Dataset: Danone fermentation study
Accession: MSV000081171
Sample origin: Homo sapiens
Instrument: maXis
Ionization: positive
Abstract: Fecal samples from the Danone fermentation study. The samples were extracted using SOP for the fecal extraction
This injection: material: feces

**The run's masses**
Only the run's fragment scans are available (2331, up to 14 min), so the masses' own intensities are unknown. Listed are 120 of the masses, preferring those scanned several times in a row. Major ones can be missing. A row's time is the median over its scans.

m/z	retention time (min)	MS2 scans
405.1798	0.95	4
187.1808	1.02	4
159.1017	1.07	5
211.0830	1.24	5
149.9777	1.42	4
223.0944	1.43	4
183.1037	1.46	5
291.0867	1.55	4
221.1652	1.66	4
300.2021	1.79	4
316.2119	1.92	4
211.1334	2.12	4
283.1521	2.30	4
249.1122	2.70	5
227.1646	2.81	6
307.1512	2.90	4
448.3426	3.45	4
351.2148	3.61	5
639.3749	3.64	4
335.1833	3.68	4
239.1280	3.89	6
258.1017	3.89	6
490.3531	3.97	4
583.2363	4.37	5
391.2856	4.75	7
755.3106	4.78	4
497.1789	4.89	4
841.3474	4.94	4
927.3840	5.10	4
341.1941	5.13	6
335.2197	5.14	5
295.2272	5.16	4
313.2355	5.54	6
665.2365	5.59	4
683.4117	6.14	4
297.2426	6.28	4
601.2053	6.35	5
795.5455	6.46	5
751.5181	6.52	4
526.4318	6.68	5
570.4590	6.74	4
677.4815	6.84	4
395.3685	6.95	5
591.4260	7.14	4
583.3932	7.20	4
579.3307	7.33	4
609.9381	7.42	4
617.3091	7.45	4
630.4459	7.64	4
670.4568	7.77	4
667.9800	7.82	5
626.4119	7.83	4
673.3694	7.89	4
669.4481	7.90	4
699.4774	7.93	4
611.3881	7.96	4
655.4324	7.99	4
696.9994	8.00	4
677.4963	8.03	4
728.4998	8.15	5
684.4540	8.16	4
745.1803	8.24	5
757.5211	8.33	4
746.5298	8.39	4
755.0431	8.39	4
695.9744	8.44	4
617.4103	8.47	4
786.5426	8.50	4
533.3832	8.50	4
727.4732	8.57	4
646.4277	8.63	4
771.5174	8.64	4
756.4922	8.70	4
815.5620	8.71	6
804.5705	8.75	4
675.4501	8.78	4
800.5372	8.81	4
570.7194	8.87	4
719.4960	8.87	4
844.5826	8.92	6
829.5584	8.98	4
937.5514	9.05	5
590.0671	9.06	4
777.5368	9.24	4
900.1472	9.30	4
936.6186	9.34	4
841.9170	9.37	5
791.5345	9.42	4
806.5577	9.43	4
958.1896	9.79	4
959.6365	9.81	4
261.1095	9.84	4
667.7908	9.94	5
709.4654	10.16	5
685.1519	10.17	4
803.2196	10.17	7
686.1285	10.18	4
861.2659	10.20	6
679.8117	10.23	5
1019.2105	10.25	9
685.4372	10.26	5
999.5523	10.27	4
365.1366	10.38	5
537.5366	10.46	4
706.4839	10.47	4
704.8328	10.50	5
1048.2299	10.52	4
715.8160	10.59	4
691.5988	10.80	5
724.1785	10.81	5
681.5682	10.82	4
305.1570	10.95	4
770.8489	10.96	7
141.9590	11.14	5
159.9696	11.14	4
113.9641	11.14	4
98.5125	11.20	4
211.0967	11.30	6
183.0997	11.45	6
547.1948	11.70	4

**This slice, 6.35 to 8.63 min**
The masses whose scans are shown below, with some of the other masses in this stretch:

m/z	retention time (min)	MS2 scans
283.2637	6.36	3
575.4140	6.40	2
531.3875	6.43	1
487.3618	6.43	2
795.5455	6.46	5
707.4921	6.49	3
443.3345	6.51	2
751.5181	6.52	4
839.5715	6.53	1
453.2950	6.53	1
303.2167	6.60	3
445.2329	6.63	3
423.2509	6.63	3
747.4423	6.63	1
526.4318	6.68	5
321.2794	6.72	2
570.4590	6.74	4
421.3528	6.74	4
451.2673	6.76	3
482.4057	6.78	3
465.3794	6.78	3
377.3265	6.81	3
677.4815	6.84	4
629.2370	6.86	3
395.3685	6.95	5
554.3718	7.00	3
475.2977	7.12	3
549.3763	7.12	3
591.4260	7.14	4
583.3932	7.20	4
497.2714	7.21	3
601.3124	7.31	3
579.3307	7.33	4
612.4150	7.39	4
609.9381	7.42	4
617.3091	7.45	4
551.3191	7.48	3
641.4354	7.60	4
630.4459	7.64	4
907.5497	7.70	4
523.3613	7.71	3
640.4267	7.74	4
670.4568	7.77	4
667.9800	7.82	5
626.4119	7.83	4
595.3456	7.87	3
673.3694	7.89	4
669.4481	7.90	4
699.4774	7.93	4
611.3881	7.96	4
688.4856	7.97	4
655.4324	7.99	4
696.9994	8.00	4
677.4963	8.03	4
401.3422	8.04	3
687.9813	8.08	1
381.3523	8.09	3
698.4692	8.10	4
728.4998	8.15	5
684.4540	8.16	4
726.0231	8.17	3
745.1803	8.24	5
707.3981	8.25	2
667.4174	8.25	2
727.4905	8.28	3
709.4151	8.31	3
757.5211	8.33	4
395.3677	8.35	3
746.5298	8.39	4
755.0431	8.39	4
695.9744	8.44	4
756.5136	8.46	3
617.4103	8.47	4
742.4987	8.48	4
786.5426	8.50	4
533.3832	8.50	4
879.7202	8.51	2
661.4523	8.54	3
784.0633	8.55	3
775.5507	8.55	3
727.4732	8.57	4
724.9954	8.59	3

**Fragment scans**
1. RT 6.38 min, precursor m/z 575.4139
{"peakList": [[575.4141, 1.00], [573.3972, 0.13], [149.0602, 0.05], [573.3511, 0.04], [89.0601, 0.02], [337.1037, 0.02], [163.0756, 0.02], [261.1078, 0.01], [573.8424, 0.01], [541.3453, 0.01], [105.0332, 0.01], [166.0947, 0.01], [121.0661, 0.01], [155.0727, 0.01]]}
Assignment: Ion formula probably C29H60NaO9+. This ion alone may not settle the call.

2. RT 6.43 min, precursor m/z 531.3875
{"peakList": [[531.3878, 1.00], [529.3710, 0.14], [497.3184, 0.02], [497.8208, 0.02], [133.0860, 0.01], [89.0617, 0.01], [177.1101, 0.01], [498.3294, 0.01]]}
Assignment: Ion formula probably C27H56NaO8+. This ion alone may not settle the call.

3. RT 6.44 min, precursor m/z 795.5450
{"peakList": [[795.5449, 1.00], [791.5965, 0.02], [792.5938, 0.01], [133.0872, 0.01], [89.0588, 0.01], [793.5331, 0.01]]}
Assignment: Ion formula probably C39H80NaO14+. This ion alone may not settle the call.

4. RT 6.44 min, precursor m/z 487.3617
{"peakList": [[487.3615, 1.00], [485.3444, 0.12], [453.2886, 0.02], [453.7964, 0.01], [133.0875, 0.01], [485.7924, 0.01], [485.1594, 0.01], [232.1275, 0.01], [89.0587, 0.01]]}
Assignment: Ion formula probably C25H52NaO7+. This ion alone may not settle the call.

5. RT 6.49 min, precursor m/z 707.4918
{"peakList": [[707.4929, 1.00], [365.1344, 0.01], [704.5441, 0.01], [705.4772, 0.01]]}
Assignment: Ion formula probably C35H72NaO12+. This ion alone may not settle the call.

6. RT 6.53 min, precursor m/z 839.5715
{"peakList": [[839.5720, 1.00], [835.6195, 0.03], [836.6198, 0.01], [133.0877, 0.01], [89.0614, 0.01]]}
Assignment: Ion formula probably C41H84NaO15+. This ion alone may not settle the call.

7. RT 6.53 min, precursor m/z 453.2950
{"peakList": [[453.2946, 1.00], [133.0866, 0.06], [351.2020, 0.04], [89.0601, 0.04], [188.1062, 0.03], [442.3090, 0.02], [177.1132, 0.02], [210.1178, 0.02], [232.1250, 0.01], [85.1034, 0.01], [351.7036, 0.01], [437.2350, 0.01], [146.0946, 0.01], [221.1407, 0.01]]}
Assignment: Low-mass fragments fit 133.0866 C6H13O3+, 89.0601 C4H9O2+. Possible markers: 133.0866 (polyethylene glycol unit), 89.0601 (polyethylene glycol unit).

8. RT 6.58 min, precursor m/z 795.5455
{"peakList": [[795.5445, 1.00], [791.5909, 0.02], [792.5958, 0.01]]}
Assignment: Ion formula probably C39H80NaO14+. This ion alone may not settle the call.

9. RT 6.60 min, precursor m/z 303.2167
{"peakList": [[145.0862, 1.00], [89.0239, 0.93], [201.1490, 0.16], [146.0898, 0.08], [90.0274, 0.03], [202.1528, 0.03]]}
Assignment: [M+H]+ of C16H30O5, probably dibutyl 2-butoxybutanedioate, CCCCOC(=O)CC(OCCCC)C(=O)OCCCC.
Possible structures for C16H30O5 [M+H]+ (probability): dibutyl 2-butoxybutanedioate, CCCCOC(=O)CC(OCCCC)C(=O)OCCCC: 72%; bis(2-methylpropyl) 2-(2-methylpropoxy)butanedioate, CC(C)COC(=O)CC(OCC(C)C)C(=O)OCC(C)C: 3%; something else: 25%
Peaks: m/z 89.0239 C3H5O3+; m/z 145.0862 C7H13O3+; m/z 201.1490 C11H21O3+

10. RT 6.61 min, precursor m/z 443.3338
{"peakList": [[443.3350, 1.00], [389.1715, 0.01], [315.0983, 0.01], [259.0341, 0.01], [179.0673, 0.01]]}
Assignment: Ion formula C23H48NaO6+; adduct and structure open. This ion alone may not settle the call.

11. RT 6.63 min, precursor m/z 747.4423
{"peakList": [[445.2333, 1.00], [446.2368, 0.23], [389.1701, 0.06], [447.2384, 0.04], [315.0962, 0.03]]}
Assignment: Ranked ion formulas (unconfirmed): C40H63N2O11+ 0.08.

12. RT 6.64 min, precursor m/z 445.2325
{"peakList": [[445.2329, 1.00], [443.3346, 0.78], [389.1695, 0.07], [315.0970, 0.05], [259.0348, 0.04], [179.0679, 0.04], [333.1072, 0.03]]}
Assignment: Ion formula probably C20H39NaO7P+.

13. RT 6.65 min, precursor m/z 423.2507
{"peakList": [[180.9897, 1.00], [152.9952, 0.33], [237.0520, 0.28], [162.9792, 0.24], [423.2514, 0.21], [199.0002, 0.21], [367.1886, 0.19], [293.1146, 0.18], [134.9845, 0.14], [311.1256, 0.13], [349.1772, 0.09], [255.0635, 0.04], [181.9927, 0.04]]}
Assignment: [M+H]+ of C20H39O7P, probably dibutyl 2-dibutoxyphosphorylbutanedioate, CCCCOC(=O)CC(C(=O)OCCCC)P(=O)(OCCCC)OCCCC.
Possible structures for C20H39O7P [M+H]+ (probability): dibutyl 2-dibutoxyphosphorylbutanedioate, CCCCOC(=O)CC(C(=O)OCCCC)P(=O)(OCCCC)OCCCC: 76%; something else: 24%
Peaks: m/z 134.9845 C3H4O4P+; m/z 152.9952 C3H6O5P+; m/z 162.9792 C4H4O5P+; m/z 180.9897 C4H6O6P+; m/z 199.0002 C4H8O7P+; m/z 237.0520 C8H14O6P+; m/z 255.0635 C8H16O7P+; m/z 293.1146 C12H22O6P+; m/z 311.1256 C12H24O7P+; m/z 349.1772 C16H30O6P+; m/z 367.1886 C16H32O7P+; m/z 423.2514 C20H40O7P+ (precursor)

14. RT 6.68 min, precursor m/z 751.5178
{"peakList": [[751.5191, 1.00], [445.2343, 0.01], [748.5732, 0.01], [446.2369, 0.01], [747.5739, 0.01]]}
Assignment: Ion formula probably C37H76NaO13+. This ion alone may not settle the call.

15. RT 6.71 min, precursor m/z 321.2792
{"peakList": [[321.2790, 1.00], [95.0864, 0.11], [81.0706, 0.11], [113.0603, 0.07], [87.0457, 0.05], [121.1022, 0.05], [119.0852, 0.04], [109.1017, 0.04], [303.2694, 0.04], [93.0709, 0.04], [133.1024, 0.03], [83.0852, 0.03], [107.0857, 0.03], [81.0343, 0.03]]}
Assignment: Ion formula C21H37O2+; adduct and structure open.
Peaks: m/z 81.0343 C5H5O+; m/z 81.0706 C6H9+; m/z 83.0852 C6H11+; m/z 107.0857 C8H11+; m/z 109.1017 C8H13+; m/z 113.0603 C6H9O2+; m/z 119.0852 C9H11+; m/z 303.2694 C21H35O+; m/z 321.2790 C21H37O2+ (precursor)

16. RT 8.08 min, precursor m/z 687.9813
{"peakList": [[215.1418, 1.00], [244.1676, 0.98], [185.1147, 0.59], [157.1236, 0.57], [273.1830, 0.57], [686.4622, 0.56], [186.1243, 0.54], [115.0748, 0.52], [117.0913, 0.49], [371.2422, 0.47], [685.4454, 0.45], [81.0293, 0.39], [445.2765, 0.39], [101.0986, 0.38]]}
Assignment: Low-mass fragments fit 117.0913 C6H13O2+.

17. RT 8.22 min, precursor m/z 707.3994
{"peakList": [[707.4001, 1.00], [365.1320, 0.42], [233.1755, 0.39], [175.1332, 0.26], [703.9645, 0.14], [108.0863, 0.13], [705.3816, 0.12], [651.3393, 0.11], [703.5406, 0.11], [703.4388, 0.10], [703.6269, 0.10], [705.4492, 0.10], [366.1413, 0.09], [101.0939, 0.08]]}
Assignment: Ranked ion formulas (unconfirmed): C38H59O12+ 0.20.

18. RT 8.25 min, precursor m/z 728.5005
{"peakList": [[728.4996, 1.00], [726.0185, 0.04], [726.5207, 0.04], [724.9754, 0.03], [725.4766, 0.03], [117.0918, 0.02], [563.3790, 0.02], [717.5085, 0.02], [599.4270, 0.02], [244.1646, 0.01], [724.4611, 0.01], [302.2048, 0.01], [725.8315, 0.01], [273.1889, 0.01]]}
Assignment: No annotation.

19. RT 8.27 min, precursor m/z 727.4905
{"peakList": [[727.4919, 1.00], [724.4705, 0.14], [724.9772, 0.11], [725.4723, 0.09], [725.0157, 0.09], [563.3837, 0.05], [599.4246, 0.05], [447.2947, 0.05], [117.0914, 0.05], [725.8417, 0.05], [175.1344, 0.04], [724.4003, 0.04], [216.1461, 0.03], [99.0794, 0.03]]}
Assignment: Low-mass fragments fit 117.0914 C6H13O2+.

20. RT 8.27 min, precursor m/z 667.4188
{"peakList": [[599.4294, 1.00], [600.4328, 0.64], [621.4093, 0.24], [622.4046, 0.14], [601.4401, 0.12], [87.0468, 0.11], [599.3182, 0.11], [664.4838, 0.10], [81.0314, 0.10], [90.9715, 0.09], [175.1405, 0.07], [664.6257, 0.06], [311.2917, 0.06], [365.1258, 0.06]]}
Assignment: Ion formula probably C38H60NaO8+. This scan alone may not settle the call.
Peaks: m/z 81.0314 C3H6NaO+; m/z 621.4093 C37H58NaO6+

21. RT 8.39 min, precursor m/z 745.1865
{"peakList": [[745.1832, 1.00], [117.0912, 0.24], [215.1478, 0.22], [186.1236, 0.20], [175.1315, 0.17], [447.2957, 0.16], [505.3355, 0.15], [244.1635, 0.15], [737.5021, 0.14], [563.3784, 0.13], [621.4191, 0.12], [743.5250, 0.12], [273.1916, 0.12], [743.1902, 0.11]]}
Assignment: Low-mass fragments fit 117.0912 C6H13O2+.

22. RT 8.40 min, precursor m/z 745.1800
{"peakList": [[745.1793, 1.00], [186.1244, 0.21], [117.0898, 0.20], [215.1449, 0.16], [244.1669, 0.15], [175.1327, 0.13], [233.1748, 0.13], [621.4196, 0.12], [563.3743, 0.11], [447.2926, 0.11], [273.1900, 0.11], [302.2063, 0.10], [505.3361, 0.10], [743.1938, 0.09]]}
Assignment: No confident match or formula.

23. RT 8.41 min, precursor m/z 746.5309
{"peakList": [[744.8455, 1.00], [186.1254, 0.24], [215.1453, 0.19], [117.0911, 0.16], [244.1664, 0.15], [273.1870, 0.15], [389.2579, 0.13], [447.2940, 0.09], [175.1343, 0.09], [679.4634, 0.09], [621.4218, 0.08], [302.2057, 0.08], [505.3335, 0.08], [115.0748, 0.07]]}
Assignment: Low-mass fragments fit 117.0911 C6H13O2+.

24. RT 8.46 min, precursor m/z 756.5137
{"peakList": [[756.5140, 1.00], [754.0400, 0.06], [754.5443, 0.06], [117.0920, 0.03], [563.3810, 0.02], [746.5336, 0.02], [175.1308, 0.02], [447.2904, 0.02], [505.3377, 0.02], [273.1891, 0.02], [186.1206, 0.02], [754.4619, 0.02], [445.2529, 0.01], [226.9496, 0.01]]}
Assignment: Ion formula probably C41H75NO9P+. This scan alone may not settle the call.

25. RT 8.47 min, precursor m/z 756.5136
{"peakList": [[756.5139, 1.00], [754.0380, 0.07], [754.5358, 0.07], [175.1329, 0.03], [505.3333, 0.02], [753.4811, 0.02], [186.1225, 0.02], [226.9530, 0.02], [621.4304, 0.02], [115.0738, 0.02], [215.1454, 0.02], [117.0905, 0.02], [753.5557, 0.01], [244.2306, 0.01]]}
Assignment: Ion formula probably C41H75NO9P+. This scan alone may not settle the call.

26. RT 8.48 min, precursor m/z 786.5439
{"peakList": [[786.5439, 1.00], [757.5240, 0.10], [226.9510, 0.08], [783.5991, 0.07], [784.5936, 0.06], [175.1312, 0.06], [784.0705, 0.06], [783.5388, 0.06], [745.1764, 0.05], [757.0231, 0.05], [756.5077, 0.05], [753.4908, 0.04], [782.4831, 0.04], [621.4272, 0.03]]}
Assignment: Ion formula probably C46H77NO7P+. This scan alone may not settle the call.

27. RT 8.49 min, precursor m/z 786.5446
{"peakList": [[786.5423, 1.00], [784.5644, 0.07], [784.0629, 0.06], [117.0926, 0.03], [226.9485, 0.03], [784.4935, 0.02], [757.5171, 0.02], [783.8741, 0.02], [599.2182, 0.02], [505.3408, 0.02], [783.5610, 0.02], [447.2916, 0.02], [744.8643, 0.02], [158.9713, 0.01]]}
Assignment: Ion formula probably C46H77NO7P+. This scan alone may not settle the call.

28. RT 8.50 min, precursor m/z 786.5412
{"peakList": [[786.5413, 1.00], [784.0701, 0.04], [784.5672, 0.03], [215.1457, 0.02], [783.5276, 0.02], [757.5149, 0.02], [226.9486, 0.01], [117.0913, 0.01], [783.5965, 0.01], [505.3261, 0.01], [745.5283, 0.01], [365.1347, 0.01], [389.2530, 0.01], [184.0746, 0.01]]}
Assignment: Ion formula probably C46H77NO7P+. This scan alone may not settle the call.

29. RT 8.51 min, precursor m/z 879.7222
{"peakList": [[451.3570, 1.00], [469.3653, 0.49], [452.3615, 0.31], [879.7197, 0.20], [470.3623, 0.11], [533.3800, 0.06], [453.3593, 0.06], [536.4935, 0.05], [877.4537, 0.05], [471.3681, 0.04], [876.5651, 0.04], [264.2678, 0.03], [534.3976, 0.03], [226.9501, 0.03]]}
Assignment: Ion formula probably C58H96NaO4+. Likely class: Steroids and steroid derivatives.
Peaks: m/z 451.3570 C31H47O2+; m/z 879.7197 C58H96NaO4+ (precursor)

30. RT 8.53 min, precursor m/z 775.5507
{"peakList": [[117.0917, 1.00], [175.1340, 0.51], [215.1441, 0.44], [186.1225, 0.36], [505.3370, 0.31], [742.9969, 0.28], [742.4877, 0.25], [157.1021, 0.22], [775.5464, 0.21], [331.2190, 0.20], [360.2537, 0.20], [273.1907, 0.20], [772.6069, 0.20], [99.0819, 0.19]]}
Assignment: Low-mass fragments fit 117.0917 C6H13O2+.

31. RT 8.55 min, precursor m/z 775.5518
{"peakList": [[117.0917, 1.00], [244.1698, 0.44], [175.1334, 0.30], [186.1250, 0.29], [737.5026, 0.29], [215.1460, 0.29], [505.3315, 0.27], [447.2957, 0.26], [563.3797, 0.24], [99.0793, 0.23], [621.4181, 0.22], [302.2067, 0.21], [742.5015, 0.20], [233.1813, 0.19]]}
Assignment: Low-mass fragments fit 117.0917 C6H13O2+.

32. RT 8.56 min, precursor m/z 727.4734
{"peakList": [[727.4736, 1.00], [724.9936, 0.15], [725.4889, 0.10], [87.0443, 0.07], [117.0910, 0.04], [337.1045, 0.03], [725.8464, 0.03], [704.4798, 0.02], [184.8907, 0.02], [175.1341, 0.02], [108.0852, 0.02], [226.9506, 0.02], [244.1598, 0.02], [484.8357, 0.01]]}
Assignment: Low-mass fragments fit 117.0910 C6H13O2+, 87.0443 C4H7O2+.

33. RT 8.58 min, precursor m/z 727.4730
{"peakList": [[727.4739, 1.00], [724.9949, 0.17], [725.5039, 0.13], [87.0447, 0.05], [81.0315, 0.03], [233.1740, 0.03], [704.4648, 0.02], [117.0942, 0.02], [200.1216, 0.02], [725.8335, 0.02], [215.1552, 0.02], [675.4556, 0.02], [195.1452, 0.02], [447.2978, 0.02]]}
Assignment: Low-mass fragments fit 87.0447 C4H7O2+.

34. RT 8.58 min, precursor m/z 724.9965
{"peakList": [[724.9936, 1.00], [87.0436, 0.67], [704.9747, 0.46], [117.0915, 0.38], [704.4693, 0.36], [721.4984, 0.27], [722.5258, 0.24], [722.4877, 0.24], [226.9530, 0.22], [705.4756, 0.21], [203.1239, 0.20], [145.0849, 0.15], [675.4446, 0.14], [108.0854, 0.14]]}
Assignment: Low-mass fragments fit 117.0915 C6H13O2+, 87.0436 C4H7O2+.

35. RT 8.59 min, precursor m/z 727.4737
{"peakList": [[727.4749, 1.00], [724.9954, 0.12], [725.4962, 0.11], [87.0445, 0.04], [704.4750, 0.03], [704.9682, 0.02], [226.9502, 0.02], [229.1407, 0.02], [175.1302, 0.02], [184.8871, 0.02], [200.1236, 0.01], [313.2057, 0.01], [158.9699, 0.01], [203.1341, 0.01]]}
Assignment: Low-mass fragments fit 87.0445 C4H7O2+.

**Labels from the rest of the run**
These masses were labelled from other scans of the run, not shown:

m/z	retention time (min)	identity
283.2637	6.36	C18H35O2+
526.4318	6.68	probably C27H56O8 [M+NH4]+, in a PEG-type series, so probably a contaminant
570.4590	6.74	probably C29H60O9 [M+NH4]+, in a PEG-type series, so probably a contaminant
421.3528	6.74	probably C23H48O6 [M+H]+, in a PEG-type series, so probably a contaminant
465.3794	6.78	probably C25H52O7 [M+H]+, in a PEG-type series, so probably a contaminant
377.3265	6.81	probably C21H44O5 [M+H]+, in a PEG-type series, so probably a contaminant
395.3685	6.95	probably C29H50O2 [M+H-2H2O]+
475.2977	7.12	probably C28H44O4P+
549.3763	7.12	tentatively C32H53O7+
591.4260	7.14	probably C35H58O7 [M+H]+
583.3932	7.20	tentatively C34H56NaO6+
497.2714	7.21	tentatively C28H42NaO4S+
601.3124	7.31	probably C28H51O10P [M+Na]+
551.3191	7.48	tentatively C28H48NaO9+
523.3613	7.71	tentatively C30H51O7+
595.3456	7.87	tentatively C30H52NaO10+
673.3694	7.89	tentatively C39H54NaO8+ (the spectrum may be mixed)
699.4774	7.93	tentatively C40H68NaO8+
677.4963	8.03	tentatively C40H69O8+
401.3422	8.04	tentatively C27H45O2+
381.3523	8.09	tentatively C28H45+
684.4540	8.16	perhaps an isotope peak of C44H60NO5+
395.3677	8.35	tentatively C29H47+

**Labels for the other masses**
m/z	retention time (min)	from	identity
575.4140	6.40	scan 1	tentatively C29H60NaO9+
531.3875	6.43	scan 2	tentatively C27H56NaO8+
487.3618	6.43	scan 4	tentatively C25H52NaO7+
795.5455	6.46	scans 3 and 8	tentatively C39H80NaO14+
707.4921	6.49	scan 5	tentatively C35H72NaO12+
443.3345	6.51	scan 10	probably C23H48NaO6+
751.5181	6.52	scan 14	tentatively C37H76NaO13+
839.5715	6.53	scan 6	tentatively C41H84NaO15+
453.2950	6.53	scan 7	no label
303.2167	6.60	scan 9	likely dibutyl 2-butoxybutanedioate, C16H30O5 [M+H]+, usually a lab contaminant
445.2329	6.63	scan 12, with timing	probably [M+Na]+ of the molecule that gives 423.2509 (likely dibutyl 2-dibutoxyphosphorylbutanedioate), usually a lab contaminant
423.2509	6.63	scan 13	likely dibutyl 2-dibutoxyphosphorylbutanedioate, C20H39O7P [M+H]+, usually a lab contaminant
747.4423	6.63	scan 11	no label
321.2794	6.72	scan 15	C21H37O2+
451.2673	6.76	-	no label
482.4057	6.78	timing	probably [M+NH4]+ of the molecule that gives 465.3794 (C25H52O7), in a PEG-type series, so probably a contaminant
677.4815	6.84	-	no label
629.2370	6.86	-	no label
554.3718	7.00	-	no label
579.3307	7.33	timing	probably [M+H]+ of the molecule that gives 601.3124 (C28H51O10P)
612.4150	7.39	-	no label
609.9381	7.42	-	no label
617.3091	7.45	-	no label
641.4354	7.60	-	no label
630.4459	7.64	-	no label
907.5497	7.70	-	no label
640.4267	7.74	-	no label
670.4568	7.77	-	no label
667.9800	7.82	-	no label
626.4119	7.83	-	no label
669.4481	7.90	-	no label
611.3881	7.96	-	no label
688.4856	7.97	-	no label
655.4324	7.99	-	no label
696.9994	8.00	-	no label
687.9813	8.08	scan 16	no label
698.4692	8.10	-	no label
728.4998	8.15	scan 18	no label
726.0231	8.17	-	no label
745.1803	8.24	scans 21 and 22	no label
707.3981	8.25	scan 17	no label
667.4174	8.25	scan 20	tentatively C38H60NaO8+
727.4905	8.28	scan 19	no label
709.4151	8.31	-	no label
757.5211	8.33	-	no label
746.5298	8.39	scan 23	no label
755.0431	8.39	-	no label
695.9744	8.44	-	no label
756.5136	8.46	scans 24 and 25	tentatively C41H75NO9P+
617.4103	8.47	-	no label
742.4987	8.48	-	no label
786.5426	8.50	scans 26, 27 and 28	tentatively C46H77NO7P+
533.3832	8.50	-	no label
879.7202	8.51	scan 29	tentatively C58H96NaO4+
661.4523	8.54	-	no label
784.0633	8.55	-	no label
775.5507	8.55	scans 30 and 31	no label
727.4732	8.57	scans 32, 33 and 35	no label
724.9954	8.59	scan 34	no label

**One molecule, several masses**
- At 6.63 min, 2 masses probably come from one molecule, likely dibutyl 2-dibutoxyphosphorylbutanedioate (C20H39O7P), usually a lab contaminant: 423.2509 [M+H]+ and 445.2329 [M+Na]+.
- At 6.78 min, 2 masses probably come from one molecule, C25H52O7, in a PEG-type series, so probably a contaminant: 465.3794 [M+H]+ and 482.4057 [M+NH4]+.
- At 7.31 min, 2 masses probably come from one molecule, C28H51O10P: 601.3124 [M+Na]+ and 579.3307 [M+H]+.